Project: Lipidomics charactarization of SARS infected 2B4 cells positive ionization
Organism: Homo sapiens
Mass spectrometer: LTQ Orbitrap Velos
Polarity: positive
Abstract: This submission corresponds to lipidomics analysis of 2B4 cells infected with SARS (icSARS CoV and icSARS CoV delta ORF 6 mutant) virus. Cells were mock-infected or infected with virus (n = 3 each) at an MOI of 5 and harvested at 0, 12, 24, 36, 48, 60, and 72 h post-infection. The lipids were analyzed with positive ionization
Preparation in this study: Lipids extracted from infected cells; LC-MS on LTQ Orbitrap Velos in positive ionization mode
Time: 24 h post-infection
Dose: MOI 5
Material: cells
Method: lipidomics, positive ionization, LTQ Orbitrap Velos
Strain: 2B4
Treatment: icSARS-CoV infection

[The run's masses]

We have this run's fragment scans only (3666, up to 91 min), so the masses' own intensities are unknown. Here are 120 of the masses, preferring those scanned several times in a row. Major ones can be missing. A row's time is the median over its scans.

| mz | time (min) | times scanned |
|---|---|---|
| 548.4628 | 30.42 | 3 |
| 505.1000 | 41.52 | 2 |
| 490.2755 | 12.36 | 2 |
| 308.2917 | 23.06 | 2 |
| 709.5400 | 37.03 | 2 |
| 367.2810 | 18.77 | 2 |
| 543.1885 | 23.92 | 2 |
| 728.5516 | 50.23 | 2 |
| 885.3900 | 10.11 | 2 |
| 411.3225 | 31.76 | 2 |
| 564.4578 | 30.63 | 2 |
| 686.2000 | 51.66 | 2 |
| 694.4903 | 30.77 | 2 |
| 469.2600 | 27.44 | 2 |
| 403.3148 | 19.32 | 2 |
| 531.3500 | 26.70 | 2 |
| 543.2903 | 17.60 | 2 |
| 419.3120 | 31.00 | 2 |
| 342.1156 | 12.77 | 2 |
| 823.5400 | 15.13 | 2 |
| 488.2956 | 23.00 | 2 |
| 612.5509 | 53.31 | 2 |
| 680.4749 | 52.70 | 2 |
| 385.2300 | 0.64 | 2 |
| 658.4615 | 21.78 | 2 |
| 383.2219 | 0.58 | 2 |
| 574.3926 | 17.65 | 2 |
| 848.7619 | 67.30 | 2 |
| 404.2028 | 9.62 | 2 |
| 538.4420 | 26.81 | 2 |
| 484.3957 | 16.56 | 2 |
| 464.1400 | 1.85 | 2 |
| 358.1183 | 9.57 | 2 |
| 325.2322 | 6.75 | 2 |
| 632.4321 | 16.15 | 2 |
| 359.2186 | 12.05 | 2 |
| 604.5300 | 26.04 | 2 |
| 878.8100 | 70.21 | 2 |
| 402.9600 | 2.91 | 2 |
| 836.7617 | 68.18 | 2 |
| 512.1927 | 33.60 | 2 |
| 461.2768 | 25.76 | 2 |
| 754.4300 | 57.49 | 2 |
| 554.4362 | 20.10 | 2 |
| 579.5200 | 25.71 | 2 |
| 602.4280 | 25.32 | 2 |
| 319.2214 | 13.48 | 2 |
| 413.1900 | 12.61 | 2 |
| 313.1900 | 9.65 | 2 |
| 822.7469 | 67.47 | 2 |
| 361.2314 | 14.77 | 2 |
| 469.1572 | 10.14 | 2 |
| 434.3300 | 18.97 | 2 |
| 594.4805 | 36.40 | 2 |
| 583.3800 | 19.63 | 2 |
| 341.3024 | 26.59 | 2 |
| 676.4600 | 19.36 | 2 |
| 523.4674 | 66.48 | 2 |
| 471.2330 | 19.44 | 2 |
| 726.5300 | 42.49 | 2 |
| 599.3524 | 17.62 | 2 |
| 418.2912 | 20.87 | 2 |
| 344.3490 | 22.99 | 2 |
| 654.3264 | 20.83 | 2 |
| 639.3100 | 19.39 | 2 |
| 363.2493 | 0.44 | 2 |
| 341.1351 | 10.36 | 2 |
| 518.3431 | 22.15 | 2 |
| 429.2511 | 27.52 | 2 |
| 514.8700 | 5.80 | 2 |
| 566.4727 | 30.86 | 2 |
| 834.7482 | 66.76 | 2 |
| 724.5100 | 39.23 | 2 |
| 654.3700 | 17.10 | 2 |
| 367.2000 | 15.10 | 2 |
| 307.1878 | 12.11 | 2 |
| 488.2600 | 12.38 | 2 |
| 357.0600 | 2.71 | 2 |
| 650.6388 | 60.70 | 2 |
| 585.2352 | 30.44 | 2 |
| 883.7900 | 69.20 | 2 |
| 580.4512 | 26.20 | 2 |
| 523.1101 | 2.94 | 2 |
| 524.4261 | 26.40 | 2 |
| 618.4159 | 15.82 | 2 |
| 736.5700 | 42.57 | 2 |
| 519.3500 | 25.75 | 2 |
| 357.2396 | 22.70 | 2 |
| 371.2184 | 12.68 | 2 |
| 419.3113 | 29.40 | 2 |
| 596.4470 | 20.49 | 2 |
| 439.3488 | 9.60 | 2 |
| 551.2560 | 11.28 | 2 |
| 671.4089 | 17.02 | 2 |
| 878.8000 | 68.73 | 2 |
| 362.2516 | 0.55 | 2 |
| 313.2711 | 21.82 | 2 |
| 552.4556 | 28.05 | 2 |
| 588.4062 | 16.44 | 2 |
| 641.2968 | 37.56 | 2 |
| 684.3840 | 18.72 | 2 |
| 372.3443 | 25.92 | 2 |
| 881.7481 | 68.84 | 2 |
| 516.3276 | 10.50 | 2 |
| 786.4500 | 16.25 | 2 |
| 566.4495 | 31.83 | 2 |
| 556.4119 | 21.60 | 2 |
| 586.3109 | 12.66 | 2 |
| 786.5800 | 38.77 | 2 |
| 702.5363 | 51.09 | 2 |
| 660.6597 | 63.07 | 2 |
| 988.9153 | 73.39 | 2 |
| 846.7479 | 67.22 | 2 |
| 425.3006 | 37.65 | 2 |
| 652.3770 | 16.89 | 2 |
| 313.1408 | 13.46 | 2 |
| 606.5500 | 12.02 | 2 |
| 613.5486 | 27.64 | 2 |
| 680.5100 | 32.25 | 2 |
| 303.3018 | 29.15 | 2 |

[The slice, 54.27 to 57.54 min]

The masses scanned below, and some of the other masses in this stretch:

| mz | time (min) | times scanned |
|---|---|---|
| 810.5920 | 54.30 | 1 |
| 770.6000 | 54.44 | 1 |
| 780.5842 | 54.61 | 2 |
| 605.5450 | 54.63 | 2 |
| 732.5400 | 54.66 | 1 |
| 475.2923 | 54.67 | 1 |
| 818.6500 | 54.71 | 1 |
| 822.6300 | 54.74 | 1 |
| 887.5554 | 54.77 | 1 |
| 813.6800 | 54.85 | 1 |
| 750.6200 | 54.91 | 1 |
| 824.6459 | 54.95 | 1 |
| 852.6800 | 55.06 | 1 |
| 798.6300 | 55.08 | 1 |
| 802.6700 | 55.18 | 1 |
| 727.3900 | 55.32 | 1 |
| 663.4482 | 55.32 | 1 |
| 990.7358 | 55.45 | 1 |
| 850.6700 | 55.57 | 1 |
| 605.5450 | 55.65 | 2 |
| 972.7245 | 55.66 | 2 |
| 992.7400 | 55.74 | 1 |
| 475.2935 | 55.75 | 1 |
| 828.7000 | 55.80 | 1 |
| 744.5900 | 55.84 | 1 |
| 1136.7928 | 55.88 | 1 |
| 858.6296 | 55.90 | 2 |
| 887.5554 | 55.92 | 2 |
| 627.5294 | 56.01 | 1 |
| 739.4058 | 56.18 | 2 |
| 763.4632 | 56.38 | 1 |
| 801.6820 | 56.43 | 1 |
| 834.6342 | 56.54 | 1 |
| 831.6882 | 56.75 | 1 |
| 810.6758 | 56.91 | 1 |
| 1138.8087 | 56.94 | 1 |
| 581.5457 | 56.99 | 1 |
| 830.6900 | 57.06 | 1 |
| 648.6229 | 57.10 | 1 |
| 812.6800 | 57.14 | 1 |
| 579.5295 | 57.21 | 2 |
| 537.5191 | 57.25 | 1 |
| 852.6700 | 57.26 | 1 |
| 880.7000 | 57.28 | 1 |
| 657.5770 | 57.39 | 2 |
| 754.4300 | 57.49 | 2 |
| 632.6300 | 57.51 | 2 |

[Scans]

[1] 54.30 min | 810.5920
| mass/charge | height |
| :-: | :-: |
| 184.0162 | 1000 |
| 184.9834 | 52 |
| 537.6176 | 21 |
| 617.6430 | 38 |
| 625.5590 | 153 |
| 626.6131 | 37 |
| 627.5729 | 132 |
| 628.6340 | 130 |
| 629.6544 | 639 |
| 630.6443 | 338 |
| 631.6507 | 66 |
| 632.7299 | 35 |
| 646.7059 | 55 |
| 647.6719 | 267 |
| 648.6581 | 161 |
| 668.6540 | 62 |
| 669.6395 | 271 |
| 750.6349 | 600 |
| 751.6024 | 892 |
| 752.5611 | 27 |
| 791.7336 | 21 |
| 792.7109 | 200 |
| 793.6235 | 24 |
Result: Best ion formula, uncertain: C46H85NO8P+. A better scan would help confirm this.

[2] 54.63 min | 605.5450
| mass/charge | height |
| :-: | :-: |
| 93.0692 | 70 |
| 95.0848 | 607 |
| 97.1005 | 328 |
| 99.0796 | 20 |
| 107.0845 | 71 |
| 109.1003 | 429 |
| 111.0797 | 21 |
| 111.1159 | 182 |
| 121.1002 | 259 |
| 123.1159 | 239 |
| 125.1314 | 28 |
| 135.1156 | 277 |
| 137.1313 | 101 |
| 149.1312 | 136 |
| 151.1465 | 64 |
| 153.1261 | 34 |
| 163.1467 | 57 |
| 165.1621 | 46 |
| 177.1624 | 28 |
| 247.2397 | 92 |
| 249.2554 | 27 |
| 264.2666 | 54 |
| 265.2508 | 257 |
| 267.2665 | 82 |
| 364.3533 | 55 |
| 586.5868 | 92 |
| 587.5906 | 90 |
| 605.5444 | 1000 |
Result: Ion C39H73O4+, likely [M+H-H2O]+ of C39H74O5; structure open. (p = 0.94). Likely class: Glycerolipids.
Peaks:
  93.0692: C7H9+
  95.0848: C7H11+
  97.1005: C7H13+
  107.0845: C8H11+
  109.1003: C8H13+
  111.1159: C8H15+
  121.1002: C9H13+
  123.1159: C9H15+
  125.1314: C9H17+
  135.1156: C10H15+
  137.1313: C10H17+
  149.1312: C11H17+
  151.1465: C11H19+
  153.1261: C10H17O+
  163.1467: C12H19+
  165.1621: C12H21+
  177.1624: C13H21+
  247.2397: C18H31+
  249.2554: C18H33+
  265.2508: C18H33O+
  267.2665: C18H35O+
  605.5444: C39H73O4+ (precursor)

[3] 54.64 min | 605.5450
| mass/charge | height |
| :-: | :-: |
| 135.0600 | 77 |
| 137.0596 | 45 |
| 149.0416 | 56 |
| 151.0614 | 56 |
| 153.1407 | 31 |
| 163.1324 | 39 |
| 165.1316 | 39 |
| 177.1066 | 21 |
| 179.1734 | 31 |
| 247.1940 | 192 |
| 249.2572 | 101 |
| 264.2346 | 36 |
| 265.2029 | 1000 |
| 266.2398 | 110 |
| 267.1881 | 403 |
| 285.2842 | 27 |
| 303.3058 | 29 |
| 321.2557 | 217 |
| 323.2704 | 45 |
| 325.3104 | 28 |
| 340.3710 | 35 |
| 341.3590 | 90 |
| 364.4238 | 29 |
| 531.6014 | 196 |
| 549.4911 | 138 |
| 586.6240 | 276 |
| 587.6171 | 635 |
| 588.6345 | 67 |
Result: Ion formula C39H73O4+; adduct and structure open. A better scan would help confirm this.

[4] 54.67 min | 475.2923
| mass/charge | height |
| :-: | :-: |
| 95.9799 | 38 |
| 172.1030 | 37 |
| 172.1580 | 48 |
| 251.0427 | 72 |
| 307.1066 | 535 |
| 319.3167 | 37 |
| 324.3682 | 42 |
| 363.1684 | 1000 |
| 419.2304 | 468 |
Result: Ion C28H44O4P+, likely [M+H]+ of C28H43O4P; structure open. (p = 0.98). Likely class: Organic phosphoric acids and derivatives.
Possible structures for C28H43O4P [M+H]+ (probability):
  35% bis(2,4-ditert-butylphenyl) hydrogen phosphate, CC(C)(C)c1ccc(OP(=O)(O)Oc2ccc(C(C)(C)C)cc2C(C)(C)C)c(C(C)(C)C)c1
  65% not listed
Peaks:
  307.1066: C16H20O4P+ (C12H24 lost)
  363.1684: C20H28O4P+ (C8H16 lost)
  419.2304: C24H36O4P+ (C4H8 lost)

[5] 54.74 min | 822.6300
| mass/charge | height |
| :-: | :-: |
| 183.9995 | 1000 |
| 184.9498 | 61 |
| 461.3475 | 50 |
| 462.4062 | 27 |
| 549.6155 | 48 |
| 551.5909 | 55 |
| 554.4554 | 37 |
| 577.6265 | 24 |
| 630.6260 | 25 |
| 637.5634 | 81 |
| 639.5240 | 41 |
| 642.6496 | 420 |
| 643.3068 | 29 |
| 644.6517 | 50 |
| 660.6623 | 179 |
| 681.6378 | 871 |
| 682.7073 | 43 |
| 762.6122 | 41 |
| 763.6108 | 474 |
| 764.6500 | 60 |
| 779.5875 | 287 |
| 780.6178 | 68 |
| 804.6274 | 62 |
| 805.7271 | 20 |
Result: Best ion formula, uncertain: C48H89NO7P+.
Peaks:
  183.9995: C3H7NO6P+
  642.6496: C44H84NO+ (C4H5O6P lost)
  660.6623: C44H86NO2+ (C4H3O5P lost)
  762.6122: C46H85NO5P+ (C2H4O2 lost)
  779.5875: C46H84O7P+ (C2H5N lost)
  780.6178: C46H87NO6P+ (C2H2O lost)

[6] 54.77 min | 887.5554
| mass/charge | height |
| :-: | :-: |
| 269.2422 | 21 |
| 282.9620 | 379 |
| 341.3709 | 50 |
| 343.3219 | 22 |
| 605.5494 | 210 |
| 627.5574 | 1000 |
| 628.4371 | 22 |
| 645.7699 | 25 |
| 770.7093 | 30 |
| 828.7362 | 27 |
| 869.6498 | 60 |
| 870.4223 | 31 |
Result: A weak lead: PI 38:4, C47H83O13P, [M+H]+. A better scan would help confirm this. (p = 0.69)

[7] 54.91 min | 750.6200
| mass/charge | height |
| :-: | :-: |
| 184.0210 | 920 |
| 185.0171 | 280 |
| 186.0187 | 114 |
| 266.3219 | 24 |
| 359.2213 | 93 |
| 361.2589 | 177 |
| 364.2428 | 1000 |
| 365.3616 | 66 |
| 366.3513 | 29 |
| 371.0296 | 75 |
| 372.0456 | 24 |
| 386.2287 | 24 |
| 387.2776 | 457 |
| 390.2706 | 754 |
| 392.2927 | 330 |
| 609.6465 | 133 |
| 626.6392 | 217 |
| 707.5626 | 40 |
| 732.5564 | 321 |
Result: Best ion formula, uncertain: C45H84NO7+. A better scan would help confirm this.

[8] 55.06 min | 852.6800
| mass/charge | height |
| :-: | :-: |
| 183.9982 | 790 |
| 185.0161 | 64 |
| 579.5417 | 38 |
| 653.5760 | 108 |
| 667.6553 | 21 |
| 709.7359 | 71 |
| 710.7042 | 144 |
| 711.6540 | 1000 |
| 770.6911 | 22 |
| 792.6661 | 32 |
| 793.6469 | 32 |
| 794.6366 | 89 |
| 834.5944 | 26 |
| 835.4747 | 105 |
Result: Best ion formula, uncertain: C50H95NO7P+.
Peaks:
  183.9982: C3H7NO6P+
  794.6366: C47H89NO6P+ (C3H6O lost)

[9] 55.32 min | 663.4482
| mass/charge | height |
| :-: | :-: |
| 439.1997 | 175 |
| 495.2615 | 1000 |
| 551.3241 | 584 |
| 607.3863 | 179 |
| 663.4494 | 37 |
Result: Tris(2,4-di-tert-butylphenyl)phosphate, C42H63O4P, [M+H]+, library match (level 2). SMILES CC(C)(C)c1ccc(OP(=O)(Oc2ccc(C(C)(C)C)cc2C(C)(C)C)Oc2ccc(C(C)(C)C)cc2C(C)(C)C)c(C(C)(C)C)c1.
Peaks:
  439.1997: C26H32O4P+
  495.2615: C30H40O4P+ (C12H24 lost)
  551.3241: C34H48O4P+ (C8H16 lost)
  607.3863: C38H56O4P+ (C4H8 lost)
  663.4494: C42H64O4P+ (precursor)

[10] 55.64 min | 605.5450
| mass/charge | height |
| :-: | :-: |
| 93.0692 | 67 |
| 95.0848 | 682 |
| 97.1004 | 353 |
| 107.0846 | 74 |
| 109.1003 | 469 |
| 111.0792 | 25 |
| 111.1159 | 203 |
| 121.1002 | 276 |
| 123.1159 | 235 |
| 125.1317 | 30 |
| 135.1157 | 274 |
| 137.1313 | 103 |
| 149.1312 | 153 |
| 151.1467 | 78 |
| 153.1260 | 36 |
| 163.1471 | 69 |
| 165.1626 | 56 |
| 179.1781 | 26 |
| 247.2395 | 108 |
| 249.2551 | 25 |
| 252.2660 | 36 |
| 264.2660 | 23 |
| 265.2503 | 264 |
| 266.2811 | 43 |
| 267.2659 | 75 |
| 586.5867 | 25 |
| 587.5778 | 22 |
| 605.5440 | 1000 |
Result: Ion C39H73O4+, likely [M+H-H2O]+ of C39H74O5; structure open. (p = 0.95).
Peaks:
  93.0692: C7H9+
  95.0848: C7H11+
  97.1004: C7H13+
  107.0846: C8H11+
  109.1003: C8H13+
  111.1159: C8H15+
  121.1002: C9H13+
  123.1159: C9H15+
  125.1317: C9H17+
  135.1157: C10H15+
  137.1313: C10H17+
  149.1312: C11H17+
  151.1467: C11H19+
  153.1260: C10H17O+
  163.1471: C12H19+
  165.1626: C12H21+
  247.2395: C18H31+
  265.2503: C18H33O+
  267.2659: C18H35O+
  605.5440: C39H73O4+ (precursor)

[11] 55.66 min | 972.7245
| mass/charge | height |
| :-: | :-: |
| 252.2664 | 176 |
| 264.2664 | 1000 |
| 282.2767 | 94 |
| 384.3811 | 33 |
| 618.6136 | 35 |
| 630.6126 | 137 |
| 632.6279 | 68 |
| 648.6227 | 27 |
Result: Ion C54H102NO13+, likely [M+H]+ of C54H101NO13; structure open. (p = 0.99). Likely class: Sphingolipids.
Peaks:
  252.2664: C17H34N+
  264.2664: C18H34N+
  282.2767: C18H36NO+
  630.6126: C42H80NO2+
  632.6279: C42H82NO2+

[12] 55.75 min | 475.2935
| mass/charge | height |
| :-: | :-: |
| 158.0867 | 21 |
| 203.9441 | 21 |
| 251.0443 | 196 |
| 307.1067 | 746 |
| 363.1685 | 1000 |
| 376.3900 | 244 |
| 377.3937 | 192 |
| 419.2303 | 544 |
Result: Ion C28H44O4P+, likely [M+H]+ of C28H43O4P; structure open. (p = 0.97).
Possible structures for C28H43O4P [M+H]+ (probability):
  35% bis(2,4-ditert-butylphenyl) hydrogen phosphate, CC(C)(C)c1ccc(OP(=O)(O)Oc2ccc(C(C)(C)C)cc2C(C)(C)C)c(C(C)(C)C)c1
  65% not listed
Peaks:
  251.0443: C12H12O4P+
  307.1067: C16H20O4P+ (C12H24 lost)
  363.1685: C20H28O4P+ (C8H16 lost)
  419.2303: C24H36O4P+ (C4H8 lost)

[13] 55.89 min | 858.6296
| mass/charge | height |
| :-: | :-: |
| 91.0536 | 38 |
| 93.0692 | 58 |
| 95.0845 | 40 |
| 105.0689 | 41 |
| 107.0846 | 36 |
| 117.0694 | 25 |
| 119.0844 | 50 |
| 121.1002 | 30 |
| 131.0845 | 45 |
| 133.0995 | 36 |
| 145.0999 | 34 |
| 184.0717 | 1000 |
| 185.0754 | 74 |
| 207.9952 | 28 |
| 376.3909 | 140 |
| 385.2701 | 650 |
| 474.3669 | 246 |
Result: Ion formula C51H89NO7P+; adduct and structure open. (p = 0.98).
Peaks:
  93.0692: C7H9+
  95.0845: C7H11+
  105.0689: C8H9+
  119.0844: C9H11+
  131.0845: C10H11+
  184.0717: C5H15NO4P+
  376.3909: C26H50N+
  474.3669: C26H53NO4P+

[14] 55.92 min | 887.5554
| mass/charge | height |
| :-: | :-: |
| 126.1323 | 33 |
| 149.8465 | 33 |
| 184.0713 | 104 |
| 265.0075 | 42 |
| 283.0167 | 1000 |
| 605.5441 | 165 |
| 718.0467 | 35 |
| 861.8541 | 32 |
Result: Ion C45H85NaO13P+, likely [M+Na]+ of C45H85O13P; structure open. (p = 0.99). Likely class: Glycerophospholipids.
Peaks:
  283.0167: C6H13NaO9P+

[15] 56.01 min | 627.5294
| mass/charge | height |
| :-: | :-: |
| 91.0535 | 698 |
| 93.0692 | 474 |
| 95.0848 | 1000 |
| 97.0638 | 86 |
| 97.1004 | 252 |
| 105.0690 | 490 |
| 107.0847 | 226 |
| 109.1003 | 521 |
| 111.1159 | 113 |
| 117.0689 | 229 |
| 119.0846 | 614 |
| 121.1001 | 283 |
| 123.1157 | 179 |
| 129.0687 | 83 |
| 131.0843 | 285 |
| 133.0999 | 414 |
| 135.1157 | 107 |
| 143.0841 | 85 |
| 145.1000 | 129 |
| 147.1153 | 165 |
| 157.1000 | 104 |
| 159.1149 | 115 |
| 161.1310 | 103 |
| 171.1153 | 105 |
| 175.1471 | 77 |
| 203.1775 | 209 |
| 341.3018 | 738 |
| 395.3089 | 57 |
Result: Ion C41H71O4+, likely [M+H-H2O]+ of C41H72O5; structure open. (p = 0.94). Likely class: Glycerolipids.
Peaks:
  91.0535: C7H7+
  93.0692: C7H9+
  95.0848: C7H11+
  97.0638: C6H9O+
  97.1004: C7H13+
  105.0690: C8H9+
  107.0847: C8H11+
  109.1003: C8H13+
  111.1159: C8H15+
  117.0689: C9H9+
  119.0846: C9H11+
  121.1001: C9H13+
  123.1157: C9H15+
  129.0687: C10H9+
  131.0843: C10H11+
  133.0999: C10H13+
  135.1157: C10H15+
  143.0841: C11H11+
  145.1000: C11H13+
  147.1153: C11H15+
  157.1000: C12H13+
  159.1149: C12H15+
  161.1310: C12H17+
  171.1153: C13H15+
  175.1471: C13H19+
  203.1775: C15H23+
  341.3018: C21H41O3+

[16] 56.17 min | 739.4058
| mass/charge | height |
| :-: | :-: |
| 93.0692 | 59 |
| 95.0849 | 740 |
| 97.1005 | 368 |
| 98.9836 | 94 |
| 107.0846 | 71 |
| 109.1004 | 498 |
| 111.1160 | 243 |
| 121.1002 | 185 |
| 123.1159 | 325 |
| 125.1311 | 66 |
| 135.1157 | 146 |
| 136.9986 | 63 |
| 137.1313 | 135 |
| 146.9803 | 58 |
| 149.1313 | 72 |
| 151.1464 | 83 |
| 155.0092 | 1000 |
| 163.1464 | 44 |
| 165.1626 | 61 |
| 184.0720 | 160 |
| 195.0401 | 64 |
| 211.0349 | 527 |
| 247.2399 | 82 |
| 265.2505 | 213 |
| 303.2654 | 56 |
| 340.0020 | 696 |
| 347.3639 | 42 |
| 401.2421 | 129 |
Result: By mass alone: 165.1626 C12H21+, 151.1464 C11H19+, 149.1313 C11H17+, 137.1313 C10H17+, 135.1157 C10H15+, 125.1311 C9H17+, 123.1159 C9H15+, 121.1002 C9H13+, 111.1160 C8H15+, 109.1004 C8H13+, 107.0846 C8H11+, 97.1005 C7H13+, 95.0849 C7H11+, 93.0692 C7H9+.

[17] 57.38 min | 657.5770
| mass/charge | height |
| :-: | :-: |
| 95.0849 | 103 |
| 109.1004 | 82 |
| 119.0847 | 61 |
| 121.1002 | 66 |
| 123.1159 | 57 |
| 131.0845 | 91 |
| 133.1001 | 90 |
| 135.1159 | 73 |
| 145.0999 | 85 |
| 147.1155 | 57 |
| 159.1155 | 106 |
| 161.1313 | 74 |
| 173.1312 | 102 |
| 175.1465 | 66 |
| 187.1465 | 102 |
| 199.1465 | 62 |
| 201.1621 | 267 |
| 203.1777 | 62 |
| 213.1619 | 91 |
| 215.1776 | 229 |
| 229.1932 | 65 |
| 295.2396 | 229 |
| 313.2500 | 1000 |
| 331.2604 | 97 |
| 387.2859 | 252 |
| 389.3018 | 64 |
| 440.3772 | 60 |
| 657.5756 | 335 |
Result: Ion formula C43H77O4+; adduct and structure open. (p = 1.00). Likely class: Glycerolipids.
Peaks:
  95.0849: C7H11+
  109.1004: C8H13+
  119.0847: C9H11+
  121.1002: C9H13+
  123.1159: C9H15+
  131.0845: C10H11+
  133.1001: C10H13+
  135.1159: C10H15+
  145.0999: C11H13+
  147.1155: C11H15+
  159.1155: C12H15+
  161.1313: C12H17+
  173.1312: C13H17+
  175.1465: C13H19+
  187.1465: C14H19+
  199.1465: C15H19+
  201.1621: C15H21+
  203.1777: C15H23+
  213.1619: C16H21+
  215.1776: C16H23+
  229.1932: C17H25+
  295.2396: C22H31+
  313.2500: C22H33O+
  331.2604: C22H35O2+
  387.2859: C25H39O3+
  389.3018: C25H41O3+
  657.5756: C43H77O4+ (precursor)

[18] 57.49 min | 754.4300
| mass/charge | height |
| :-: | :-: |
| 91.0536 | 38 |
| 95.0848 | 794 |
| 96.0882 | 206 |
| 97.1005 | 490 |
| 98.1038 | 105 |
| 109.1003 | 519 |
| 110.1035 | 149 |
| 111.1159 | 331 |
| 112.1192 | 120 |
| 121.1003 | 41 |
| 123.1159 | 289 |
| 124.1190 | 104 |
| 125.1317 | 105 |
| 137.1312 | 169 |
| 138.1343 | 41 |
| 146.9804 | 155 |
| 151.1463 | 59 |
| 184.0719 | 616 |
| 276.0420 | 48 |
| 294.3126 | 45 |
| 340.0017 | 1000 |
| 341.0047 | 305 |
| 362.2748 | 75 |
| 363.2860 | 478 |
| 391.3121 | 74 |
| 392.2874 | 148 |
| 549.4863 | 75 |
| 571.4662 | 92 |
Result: Candidate ion formulas, none certain: C37H65NNaO13+, score 0.10. By mass alone: 151.1463 C11H19+, 137.1312 C10H17+, 125.1317 C9H17+, 123.1159 C9H15+, 111.1159 C8H15+, 109.1003 C8H13+, 97.1005 C7H13+, 95.0848 C7H11+.

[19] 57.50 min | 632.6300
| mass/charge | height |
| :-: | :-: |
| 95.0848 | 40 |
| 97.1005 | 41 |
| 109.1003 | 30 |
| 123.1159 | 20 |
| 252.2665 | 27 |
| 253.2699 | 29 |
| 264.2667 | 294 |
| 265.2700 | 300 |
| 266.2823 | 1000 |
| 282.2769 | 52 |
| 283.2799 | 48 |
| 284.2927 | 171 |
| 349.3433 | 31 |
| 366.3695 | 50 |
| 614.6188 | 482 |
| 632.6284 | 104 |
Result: Ion formula C42H82NO2+; adduct and structure open. (p = 0.99).
Peaks:
  95.0848: C7H11+
  97.1005: C7H13+
  264.2667: C18H34N+
  266.2823: C18H36N+
  282.2769: C18H36NO+
  284.2927: C18H38NO+
  366.3695: C24H48NO+
  614.6188: C42H80NO+ (H2O lost)
  632.6284: C42H82NO2+ (precursor)

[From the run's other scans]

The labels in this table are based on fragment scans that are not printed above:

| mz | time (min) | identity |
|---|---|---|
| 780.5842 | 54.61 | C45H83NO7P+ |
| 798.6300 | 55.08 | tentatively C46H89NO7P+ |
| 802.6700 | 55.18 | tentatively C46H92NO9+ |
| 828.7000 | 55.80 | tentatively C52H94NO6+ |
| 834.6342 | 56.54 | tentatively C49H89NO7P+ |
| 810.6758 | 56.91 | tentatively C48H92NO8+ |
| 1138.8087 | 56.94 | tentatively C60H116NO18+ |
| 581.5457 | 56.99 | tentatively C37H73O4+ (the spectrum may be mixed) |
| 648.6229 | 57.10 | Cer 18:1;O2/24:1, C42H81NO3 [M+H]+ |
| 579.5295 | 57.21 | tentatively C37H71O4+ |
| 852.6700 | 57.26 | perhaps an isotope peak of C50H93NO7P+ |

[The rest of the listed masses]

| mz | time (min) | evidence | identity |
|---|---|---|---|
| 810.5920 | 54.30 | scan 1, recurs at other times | tentatively C46H85NO8P+ (perhaps background, or a peak's tail) |
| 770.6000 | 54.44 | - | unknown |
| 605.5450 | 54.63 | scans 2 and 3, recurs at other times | probably C39H74O5 [M+H-H2O]+ (perhaps background, or a peak's tail) |
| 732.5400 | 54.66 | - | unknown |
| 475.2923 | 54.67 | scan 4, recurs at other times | probably C28H43O4P [M+H]+ (perhaps background, or a peak's tail) |
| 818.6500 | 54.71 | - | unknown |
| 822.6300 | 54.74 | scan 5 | tentatively C48H89NO7P+ |
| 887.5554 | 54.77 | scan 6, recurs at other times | tentatively PI 38:4, C47H83O13P [M+H]+ (perhaps background, or a peak's tail) |
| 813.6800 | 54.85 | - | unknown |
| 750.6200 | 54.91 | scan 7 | tentatively C45H84NO7+ |
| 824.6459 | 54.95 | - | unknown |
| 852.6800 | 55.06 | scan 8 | tentatively C50H95NO7P+ |
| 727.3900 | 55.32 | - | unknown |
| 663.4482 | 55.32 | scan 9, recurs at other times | putatively Tris(2,4-di-tert-butylphenyl)phosphate, C42H63O4P [M+H]+, usually a lab contaminant (perhaps background, or a peak's tail) |
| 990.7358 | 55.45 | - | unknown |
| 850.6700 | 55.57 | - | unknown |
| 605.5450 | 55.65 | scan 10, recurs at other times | probably C39H74O5 [M+H-H2O]+ (perhaps background, or a peak's tail) |
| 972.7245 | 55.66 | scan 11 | probably C54H101NO13 [M+H]+ |
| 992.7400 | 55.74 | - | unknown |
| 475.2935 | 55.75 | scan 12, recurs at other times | probably C28H43O4P [M+H]+ (perhaps background, or a peak's tail) |
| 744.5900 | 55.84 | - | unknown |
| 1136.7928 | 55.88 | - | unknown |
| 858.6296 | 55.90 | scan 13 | C51H89NO7P+ |
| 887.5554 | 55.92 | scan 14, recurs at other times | probably C45H85O13P [M+Na]+ (perhaps background, or a peak's tail) |
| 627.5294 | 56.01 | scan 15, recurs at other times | probably C41H72O5 [M+H-H2O]+ (perhaps background, or a peak's tail) |
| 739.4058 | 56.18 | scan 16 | unknown |
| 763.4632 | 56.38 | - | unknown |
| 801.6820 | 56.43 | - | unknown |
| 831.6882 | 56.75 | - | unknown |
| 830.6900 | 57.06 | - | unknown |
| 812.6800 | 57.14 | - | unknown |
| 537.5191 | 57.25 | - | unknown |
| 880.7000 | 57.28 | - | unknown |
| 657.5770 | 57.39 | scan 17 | C43H77O4+ |
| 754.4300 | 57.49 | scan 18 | unknown |
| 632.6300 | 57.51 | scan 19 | C42H82NO2+ |